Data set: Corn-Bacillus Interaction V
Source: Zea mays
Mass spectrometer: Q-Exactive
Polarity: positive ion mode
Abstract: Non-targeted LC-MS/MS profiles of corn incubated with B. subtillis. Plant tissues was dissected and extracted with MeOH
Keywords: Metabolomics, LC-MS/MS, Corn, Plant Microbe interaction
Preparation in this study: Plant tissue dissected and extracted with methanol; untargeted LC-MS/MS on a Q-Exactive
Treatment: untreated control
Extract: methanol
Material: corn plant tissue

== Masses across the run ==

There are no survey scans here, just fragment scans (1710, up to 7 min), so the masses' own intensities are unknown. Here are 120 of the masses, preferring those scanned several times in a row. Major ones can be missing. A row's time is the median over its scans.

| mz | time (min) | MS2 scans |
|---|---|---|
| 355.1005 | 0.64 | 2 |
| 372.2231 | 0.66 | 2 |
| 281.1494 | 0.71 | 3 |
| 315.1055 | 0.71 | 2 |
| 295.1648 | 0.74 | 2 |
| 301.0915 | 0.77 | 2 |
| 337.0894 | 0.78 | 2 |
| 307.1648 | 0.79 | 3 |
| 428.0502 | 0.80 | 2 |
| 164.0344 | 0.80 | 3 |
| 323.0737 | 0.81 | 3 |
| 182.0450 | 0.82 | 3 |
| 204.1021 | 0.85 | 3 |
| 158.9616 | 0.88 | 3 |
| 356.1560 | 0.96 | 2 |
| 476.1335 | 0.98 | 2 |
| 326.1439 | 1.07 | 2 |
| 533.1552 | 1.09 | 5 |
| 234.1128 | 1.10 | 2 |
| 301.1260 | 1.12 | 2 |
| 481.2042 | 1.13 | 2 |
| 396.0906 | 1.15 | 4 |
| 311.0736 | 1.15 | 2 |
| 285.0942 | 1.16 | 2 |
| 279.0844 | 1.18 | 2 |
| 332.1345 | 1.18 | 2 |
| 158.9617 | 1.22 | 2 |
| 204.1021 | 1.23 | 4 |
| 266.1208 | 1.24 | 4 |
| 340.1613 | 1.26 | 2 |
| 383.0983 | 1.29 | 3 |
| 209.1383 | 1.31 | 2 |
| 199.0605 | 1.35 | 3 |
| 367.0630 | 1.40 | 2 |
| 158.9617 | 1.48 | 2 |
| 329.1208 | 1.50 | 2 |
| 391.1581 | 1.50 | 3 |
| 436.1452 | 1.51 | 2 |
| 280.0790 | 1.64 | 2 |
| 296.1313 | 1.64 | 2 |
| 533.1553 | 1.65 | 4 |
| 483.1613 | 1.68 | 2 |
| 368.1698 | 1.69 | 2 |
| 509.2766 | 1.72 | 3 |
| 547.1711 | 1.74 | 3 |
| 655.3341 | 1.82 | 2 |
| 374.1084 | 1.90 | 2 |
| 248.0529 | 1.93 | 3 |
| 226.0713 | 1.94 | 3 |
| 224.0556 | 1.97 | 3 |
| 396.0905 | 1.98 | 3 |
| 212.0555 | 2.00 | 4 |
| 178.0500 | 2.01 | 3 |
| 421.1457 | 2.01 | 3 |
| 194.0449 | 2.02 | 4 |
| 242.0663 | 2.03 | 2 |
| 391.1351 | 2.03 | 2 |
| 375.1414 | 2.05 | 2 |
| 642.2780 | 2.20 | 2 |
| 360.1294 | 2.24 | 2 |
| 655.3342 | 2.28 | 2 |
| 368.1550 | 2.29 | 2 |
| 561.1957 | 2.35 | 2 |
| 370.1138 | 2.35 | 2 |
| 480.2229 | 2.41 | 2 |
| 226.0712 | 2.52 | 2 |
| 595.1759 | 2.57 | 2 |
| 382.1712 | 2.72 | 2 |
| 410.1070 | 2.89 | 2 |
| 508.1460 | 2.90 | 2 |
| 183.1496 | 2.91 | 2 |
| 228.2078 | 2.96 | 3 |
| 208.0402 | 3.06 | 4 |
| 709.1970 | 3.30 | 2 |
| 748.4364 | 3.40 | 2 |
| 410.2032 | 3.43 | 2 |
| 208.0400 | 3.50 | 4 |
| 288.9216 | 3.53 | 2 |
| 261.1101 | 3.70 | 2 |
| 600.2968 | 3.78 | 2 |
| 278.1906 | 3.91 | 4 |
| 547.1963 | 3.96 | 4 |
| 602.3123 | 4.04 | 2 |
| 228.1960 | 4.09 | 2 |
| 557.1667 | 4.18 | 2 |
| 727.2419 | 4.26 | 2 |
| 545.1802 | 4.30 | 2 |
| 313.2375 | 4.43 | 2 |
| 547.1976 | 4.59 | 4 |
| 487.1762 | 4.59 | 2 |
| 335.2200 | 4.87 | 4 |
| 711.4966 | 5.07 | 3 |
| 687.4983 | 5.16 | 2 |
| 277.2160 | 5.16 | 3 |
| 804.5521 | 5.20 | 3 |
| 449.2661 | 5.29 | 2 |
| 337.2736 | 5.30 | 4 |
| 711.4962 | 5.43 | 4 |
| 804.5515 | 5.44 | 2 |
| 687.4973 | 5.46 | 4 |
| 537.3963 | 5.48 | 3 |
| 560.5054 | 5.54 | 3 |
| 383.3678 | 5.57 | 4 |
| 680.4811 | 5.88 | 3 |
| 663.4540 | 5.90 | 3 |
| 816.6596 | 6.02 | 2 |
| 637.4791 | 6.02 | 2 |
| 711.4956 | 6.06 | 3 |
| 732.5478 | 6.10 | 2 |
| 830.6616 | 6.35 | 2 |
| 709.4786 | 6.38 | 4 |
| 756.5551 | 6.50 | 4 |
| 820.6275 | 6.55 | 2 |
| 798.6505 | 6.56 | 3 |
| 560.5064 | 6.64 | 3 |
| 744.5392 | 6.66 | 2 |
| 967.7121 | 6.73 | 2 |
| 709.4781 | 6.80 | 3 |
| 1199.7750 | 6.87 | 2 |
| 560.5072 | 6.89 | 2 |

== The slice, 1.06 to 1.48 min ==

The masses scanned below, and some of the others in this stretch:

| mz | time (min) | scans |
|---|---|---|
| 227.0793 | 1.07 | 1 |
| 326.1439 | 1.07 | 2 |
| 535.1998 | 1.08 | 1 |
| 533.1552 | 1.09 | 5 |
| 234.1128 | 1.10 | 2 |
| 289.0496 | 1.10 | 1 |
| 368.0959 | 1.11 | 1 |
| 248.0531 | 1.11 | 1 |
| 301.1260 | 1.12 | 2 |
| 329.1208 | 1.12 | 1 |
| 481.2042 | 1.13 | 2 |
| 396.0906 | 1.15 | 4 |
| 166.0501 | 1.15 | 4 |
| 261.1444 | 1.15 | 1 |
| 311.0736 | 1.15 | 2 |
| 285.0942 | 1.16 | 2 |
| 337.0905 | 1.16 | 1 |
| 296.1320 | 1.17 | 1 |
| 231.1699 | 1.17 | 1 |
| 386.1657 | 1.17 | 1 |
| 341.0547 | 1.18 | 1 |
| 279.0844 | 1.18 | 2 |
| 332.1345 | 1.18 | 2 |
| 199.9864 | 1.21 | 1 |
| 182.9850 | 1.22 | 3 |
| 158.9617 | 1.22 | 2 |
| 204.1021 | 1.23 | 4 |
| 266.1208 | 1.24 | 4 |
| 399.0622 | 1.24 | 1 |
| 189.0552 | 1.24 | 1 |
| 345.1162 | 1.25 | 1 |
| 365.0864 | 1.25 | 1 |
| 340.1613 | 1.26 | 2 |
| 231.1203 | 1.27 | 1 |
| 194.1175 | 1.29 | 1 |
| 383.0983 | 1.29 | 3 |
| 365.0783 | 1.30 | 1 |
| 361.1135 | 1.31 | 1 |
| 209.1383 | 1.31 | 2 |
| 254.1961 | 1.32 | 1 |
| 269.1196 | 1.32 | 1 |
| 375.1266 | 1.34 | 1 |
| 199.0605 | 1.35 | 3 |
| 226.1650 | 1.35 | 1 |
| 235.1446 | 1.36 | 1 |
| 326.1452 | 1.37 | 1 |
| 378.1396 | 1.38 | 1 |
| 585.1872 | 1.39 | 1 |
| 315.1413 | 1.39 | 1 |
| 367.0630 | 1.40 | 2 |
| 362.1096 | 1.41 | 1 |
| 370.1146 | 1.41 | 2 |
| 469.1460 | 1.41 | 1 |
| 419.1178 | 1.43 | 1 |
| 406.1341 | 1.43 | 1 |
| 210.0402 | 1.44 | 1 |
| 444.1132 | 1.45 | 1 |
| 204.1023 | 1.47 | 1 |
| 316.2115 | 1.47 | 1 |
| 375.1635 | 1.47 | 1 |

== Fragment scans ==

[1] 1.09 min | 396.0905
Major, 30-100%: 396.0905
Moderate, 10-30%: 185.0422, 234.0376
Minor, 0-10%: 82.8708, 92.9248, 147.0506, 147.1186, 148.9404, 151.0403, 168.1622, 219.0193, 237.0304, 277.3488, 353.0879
C15H19NNaO10+; most likely C15H19NO10 as [M+Na]+. No structure assigned. A better scan would help confirm this.
Candidates for C15H19NO10 [M+Na]+, with the chance of each:
- 0.18 DIMBOA + O-Hex, COc1ccc2c(c1)OC(OC1OC(CO)C(O)C(O)C1O)C(=O)N2O
- 0.07 COC(=O)CC(C=CC(=O)O)=C(C#N)OC1OC(CO)C(O)C(O)C1O
- 0.75 not listed
Assigned peaks:
- 396.0905 C15H19NNaO10+ (precursor)
- 234.0376 C9H9NNaO5+
- 185.0422 C6H10NaO5+

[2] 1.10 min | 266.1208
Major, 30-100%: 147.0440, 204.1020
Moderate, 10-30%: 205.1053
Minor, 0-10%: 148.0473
C14H20NO2S+; most likely C14H20NO2S as [M]+. No structure assigned.
Candidates for C14H20NO2S [M]+, with the chance of each:
- 0.24 C[S+](C)CCCNC(=O)C=Cc1ccc(O)cc1 (in silico)
- 0.76 not listed
Assigned peaks:
- 204.1020 C12H14NO2+ (C2H6S lost)
- 147.0440 C9H7O2+

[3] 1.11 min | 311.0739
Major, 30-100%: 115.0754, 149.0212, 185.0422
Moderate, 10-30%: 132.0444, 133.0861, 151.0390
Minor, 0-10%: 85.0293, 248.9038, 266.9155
C12H16NaO8+; most likely C12H16O8 as [M+Na]+. No structure assigned.
Assigned peaks:
- 185.0422 C6H10NaO5+
- 151.0390 C8H7O3+
- 149.0212 C6H6NaO3+
- 133.0861 C6H13O3+
- 115.0754 C6H11O2+
- 85.0293 C4H5O2+

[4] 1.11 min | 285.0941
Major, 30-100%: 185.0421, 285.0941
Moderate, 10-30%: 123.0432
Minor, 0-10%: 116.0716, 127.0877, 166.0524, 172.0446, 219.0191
Ion formula probably C11H18NaO7+. A better scan would help confirm this.
Assigned peaks:
- 285.0941 C11H18NaO7+ (precursor)
- 185.0421 C6H10NaO5+
- 123.0432 C7H7O2+

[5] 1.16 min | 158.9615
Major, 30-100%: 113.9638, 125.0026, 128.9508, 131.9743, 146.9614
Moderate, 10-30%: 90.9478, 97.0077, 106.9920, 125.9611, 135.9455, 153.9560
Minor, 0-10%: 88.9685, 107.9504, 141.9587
Reads as salt cluster ion.

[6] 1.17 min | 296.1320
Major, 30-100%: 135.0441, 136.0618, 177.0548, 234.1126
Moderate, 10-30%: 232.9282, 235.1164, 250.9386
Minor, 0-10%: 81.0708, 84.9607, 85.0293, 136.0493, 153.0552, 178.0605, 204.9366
Formula candidates: C15H22NO3S+ 0.55. Top candidate: [M+H]+ of C15H21NO3S. Under C15H22NO3S+: fragments: 234.1126 C13H16NO3+, 177.0548 C10H9O3+, 153.0552 C8H9O3+, 135.0441 C8H7O2+, 85.0293 C4H5O2+, 81.0708 C6H9+. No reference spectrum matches.

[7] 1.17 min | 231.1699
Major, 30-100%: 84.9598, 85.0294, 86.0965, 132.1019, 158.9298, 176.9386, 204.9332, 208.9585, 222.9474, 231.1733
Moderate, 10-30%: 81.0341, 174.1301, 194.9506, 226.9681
C11H23N2O3+; most likely C11H22N2O3 as [M+H]+. No structure assigned. Some main peaks are unassigned, so the spectrum may be mixed.

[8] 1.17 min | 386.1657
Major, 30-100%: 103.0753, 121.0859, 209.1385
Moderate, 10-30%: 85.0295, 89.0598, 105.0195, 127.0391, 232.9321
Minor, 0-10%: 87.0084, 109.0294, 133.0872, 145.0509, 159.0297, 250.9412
By mass alone: 145.0509 C7H5N4+, 127.0391 C6H7O3+, 121.0859 C5H13O3+, 103.0753 C5H11O2+, 89.0598 C4H9O2+, 87.0084 C3H3O3+. Often a marker: 89.0598 (polyethylene glycol unit); isomers are possible. No confident formula. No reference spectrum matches.

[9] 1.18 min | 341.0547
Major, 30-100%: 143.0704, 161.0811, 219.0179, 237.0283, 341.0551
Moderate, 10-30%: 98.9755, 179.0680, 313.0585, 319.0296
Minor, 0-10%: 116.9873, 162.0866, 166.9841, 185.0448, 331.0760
Losses from the precursor: CO to 313.0585. By mass alone: 143.0704 C7H11O3+. No confident formula. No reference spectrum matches.

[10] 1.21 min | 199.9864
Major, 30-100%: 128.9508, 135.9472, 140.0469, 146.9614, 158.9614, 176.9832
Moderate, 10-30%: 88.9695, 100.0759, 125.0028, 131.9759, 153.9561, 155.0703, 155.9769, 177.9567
Reads as inorganic or metal-containing ion.

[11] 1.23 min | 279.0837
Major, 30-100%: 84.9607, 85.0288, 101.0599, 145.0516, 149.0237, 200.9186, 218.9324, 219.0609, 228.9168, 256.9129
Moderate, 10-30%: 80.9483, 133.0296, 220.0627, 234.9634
By mass alone: 101.0599 C5H9O2+, 85.0288 C4H5O2+. No confident formula. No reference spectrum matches.

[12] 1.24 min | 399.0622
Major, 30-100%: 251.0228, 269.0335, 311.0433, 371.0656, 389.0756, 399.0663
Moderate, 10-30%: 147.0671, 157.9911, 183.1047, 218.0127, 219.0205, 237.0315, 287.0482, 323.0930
No confident formula. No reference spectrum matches.

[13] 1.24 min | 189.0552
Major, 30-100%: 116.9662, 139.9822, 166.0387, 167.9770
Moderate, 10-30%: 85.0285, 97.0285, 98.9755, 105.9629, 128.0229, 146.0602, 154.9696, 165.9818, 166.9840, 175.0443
By mass alone: 97.0285 C5H5O2+. No confident formula. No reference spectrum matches.

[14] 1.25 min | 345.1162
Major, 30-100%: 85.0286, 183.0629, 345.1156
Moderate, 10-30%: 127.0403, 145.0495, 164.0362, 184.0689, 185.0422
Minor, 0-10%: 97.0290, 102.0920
Ion formula probably C13H22NaO9+.
Assigned peaks:
- 345.1156 C13H22NaO9+ (precursor)
- 185.0422 C6H10NaO5+
- 183.0629 C7H12NaO4+
- 145.0495 C6H9O4+
- 97.0290 C5H5O2+
- 85.0286 C4H5O2+

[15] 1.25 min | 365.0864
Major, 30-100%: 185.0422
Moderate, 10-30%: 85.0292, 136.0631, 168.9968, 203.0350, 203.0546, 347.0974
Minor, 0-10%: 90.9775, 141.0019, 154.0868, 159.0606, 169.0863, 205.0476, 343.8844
By mass alone: 154.0868 C8H12NO2+, 85.0292 C4H5O2+. No confident formula. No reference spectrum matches.

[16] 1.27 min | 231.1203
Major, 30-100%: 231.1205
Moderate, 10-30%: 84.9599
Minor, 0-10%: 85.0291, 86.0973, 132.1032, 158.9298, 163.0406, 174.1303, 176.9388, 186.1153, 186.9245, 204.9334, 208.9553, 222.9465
No confident formula. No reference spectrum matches.

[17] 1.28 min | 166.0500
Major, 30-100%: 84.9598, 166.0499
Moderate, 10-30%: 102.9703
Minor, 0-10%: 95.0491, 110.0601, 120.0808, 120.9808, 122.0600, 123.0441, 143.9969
Likely calcium adduct ion: CaC2H12N3O3+.

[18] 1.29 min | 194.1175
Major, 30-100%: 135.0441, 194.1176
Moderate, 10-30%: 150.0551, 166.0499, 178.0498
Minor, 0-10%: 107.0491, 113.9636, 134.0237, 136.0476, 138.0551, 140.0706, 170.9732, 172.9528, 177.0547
C11H16NO2+; most likely C11H15NO2 as [M+H]+. No structure assigned.
Assigned peaks:
- 194.1176 C11H16NO2+ (precursor)
- 150.0551 C8H8NO2+ (C3H8 lost)
- 140.0706 C7H10NO2+ (C4H6 lost)
- 138.0551 C7H8NO2+ (C4H8 lost)
- 135.0441 C8H7O2+ (C3H9N lost)
- 107.0491 C7H7O+ (C4H9NO lost)

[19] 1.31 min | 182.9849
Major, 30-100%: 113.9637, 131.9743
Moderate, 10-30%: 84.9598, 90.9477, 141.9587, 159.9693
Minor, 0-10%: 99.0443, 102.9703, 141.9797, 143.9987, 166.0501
Reads as inorganic or metal-containing ion.

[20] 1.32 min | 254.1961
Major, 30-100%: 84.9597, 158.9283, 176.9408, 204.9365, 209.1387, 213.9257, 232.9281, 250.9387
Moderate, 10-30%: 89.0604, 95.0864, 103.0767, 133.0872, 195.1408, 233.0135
Ion formula probably C11H28NO5+. A better scan would help confirm this. Some main peaks are unassigned, so the spectrum may be mixed.

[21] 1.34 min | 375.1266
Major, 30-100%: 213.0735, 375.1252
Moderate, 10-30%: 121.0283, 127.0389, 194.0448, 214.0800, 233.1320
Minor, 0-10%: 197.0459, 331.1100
C14H24NaO10+; most likely C14H24O10 as [M+Na]+. No structure assigned. A better scan would help confirm this.
Assigned peaks:
- 375.1252 C14H24NaO10+ (precursor)
- 213.0735 C8H14NaO5+
- 127.0389 C6H7O3+
- 121.0283 C7H5O2+

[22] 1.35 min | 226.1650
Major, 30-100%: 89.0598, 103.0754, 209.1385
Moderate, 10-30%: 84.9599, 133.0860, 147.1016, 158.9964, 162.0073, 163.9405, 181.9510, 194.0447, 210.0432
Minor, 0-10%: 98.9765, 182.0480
[M+NH4]+ of C9H20O5; best candidate, uncertain: COCCOCCOCCOCCO.
Candidates for C9H20O5 [M+NH4]+, with the chance of each:
- 0.64 COCCOCCOCCOCCO
- 0.36 not listed
Assigned peaks:
- 209.1385 C9H21O5+ (NH3 lost)
- 147.1016 C7H15O3+
- 133.0860 C6H13O3+
- 103.0754 C5H11O2+
- 89.0598 C4H9O2+

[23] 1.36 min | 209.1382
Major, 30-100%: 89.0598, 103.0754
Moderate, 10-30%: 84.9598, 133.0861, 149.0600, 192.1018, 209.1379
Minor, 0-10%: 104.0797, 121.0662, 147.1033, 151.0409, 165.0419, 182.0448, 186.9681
Elutes with scan 22, and the two masses fit one molecule, C9H20O5, as [M+NH4]+ there and [M+H]+ here. [M+H]+ of C9H20O5; best candidate, uncertain: COCCOCCOCCOCCO.
Candidates for C9H20O5 [M+H]+, with the chance of each:
- 0.67 COCCOCCOCCOCCO
- 0.33 not listed
Assigned peaks:
- 209.1379 C9H21O5+ (precursor)
- 133.0861 C6H13O3+ (C3H8O2 lost)
- 103.0754 C5H11O2+
- 89.0598 C4H9O2+

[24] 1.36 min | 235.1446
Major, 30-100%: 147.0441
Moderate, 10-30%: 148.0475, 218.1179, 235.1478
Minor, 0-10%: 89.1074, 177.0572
[M+H]+ of C13H18N2O2, probably Coumaroyl putrescin, NCCCCNC(=O)C=Cc1ccc(O)cc1.
Candidates for C13H18N2O2 [M+H]+, with the chance of each:
- 0.77 Coumaroyl putrescin, NCCCCNC(=O)C=Cc1ccc(O)cc1
- 0.23 not listed
Assigned peaks:
- 218.1179 C13H16NO2+ (NH3 lost)
- 147.0441 C9H7O2+ coumaroyl acylium
- 89.1074 C4H13N2+ from *NCCCCN

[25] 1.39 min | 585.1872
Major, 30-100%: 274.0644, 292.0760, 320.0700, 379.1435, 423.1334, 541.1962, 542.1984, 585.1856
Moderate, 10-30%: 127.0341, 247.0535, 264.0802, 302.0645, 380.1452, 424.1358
Losses from the precursor: CO2 to 541.1962, C6H10O5 to 423.1334. Formula candidates: C32H29N2O9+ 0.10. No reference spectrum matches.

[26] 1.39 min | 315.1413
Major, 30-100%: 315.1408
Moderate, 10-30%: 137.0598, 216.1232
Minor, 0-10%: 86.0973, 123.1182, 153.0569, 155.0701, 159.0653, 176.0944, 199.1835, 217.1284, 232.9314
By mass alone: 86.0973 C5H12N+. No confident formula. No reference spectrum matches.

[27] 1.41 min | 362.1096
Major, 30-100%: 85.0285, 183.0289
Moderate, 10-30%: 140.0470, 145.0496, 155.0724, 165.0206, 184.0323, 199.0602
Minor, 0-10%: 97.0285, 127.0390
C14H20NO10+; most likely C14H16O10 as [M+NH4]+. No structure assigned.
Assigned peaks:
- 199.0602 C9H11O5+
- 183.0289 C8H7O5+
- 155.0724 C11H9N+•
- 145.0496 C6H9O4+
- 140.0470 C7H8O3+•
- 127.0390 C6H7O3+
- 97.0285 C5H5O2+
- 85.0285 C4H5O2+

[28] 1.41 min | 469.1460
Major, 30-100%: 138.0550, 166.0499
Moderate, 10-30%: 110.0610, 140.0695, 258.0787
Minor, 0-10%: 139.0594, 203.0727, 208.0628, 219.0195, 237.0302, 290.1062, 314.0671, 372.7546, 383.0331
Reads as metal adduct ion.

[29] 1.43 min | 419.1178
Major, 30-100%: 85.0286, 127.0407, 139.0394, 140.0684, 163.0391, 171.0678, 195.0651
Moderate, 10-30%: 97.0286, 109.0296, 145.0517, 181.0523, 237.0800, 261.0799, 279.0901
By mass alone: 139.0394 C7H7O3+, 97.0286 C5H5O2+, 85.0286 C4H5O2+. No confident formula. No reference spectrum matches.

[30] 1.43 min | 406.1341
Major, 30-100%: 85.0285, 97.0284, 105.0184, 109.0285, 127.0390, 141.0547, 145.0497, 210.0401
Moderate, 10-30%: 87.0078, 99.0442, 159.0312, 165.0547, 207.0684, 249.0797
Composition C16H24NO11+; not identified further. Class: Organooxygen compounds. A better scan would help confirm this.
Assigned peaks:
- 210.0401 C9H8NO5+
- 207.0684 C14H9NO+•
- 165.0547 C9H9O3+
- 159.0312 C9H5NO2+•
- 145.0497 C6H9O4+
- 141.0547 C7H9O3+
- 127.0390 C6H7O3+
- 109.0285 C6H5O2+
- 105.0184 C3H5O4+
- 99.0442 C5H7O2+
- 97.0284 C5H5O2+
- 87.0078 C3H3O3+
- 85.0285 C4H5O2+

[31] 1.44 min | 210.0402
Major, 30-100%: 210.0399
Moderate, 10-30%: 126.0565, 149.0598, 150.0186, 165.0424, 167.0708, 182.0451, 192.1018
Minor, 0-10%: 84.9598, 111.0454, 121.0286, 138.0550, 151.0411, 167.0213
Composition C9H8NO5+; not identified further. A better scan would help confirm this.

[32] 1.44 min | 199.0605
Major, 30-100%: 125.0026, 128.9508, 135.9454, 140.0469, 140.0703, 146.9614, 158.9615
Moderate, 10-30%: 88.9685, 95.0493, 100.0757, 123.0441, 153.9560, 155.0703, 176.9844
Composition C9H11O5+; not identified further. Some main peaks are unassigned, so the spectrum may be mixed.

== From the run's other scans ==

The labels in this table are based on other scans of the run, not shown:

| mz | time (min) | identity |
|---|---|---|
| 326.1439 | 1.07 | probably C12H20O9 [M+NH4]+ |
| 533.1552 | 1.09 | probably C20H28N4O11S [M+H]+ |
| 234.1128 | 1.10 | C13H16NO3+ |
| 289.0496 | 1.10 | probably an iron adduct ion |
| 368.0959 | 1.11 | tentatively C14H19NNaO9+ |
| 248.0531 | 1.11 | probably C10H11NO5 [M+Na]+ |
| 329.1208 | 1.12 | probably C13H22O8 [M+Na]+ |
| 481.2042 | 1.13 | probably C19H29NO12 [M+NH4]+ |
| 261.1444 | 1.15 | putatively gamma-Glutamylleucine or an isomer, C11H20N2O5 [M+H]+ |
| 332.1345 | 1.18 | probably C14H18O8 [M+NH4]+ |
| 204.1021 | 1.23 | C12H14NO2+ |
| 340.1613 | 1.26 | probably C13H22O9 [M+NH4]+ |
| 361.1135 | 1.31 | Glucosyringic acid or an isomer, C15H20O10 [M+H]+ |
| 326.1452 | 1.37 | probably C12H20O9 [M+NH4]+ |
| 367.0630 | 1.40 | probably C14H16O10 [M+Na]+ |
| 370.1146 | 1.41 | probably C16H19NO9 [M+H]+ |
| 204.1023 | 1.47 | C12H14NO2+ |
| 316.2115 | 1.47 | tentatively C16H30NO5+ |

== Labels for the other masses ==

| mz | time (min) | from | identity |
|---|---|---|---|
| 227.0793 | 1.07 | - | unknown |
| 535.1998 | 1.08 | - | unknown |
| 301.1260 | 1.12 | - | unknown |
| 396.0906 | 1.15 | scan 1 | probably C15H19NO10 [M+Na]+ |
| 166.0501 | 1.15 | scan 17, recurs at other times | probably a calcium adduct ion (perhaps background, or a peak's tail) |
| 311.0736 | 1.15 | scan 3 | probably C12H16O8 [M+Na]+ |
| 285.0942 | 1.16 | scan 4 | tentatively C11H18NaO7+ |
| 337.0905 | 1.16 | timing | probably [M+Na]+ of the molecule that gives 332.1345 (C14H18O8) |
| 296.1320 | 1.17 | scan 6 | unknown |
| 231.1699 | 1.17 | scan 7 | probably C11H22N2O3 [M+H]+ (the spectrum may be mixed) |
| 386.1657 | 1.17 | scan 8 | unknown |
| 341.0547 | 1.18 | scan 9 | unknown |
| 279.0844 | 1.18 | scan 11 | unknown |
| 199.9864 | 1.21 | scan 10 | probably an inorganic or metal-containing ion |
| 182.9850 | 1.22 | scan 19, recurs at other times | probably an inorganic or metal-containing ion (perhaps background, or a peak's tail) |
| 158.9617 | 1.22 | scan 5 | probably a salt cluster ion |
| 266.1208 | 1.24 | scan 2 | probably C14H20NO2S [M]+ |
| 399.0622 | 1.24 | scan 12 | unknown |
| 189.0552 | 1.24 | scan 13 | unknown |
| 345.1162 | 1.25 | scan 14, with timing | probably [M+Na]+ of the molecule that gives 340.1613 (C13H22O9) |
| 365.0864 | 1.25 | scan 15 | unknown |
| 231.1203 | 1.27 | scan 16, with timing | probably [M+Na]+ of the molecule that gives 209.1383 (tentatively COCCOCCOCCOCCO), usually a lab contaminant |
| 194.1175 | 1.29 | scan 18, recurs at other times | probably C11H15NO2 [M+H]+ (perhaps background, or a peak's tail) |
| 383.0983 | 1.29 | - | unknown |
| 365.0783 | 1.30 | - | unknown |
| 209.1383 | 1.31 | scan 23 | tentatively COCCOCCOCCOCCO, C9H20O5 [M+H]+, usually a lab contaminant |
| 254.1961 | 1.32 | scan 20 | tentatively C11H28NO5+ (the spectrum may be mixed) |
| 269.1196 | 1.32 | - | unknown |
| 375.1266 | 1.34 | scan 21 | probably C14H24O10 [M+Na]+ |
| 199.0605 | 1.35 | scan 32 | probably C9H11O5+ (the spectrum may be mixed) |
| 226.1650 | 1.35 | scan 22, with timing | probably [M+NH4]+ of the molecule that gives 209.1383 (tentatively COCCOCCOCCOCCO), usually a lab contaminant |
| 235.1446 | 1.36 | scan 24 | likely Coumaroyl putrescin, C13H18N2O2 [M+H]+ |
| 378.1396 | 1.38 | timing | probably [M+NH4]+ of the molecule that gives 361.1135 (Glucosyringic acid or an isomer) |
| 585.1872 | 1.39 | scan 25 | unknown |
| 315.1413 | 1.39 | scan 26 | unknown |
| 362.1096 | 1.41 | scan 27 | probably C14H16O10 [M+NH4]+ |
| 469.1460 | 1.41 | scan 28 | probably a metal adduct ion |
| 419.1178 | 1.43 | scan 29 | unknown |
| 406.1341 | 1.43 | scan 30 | probably C16H24NO11+ |
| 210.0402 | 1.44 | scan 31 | probably C9H8NO5+ |
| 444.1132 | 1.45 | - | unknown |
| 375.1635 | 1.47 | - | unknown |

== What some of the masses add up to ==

- At 1.18 min, 2 masses probably come from one molecule, C14H18O8: 332.1345 [M+NH4]+ and 337.0905 [M+Na]+.
- At 1.26 min, 2 masses probably come from one molecule, C13H22O9: 340.1613 [M+NH4]+ and 345.1162 [M+Na]+.
- At 1.31 min, 2 masses probably come from one molecule, Glucosyringic acid or an isomer (C15H20O10): 361.1135 [M+H]+ and 378.1396 [M+NH4]+.
- At 1.31 min, 3 masses probably come from one molecule, tentatively COCCOCCOCCOCCO (C9H20O5), usually a lab contaminant: 209.1383 [M+H]+, 231.1203 [M+Na]+ and 226.1650 [M+NH4]+.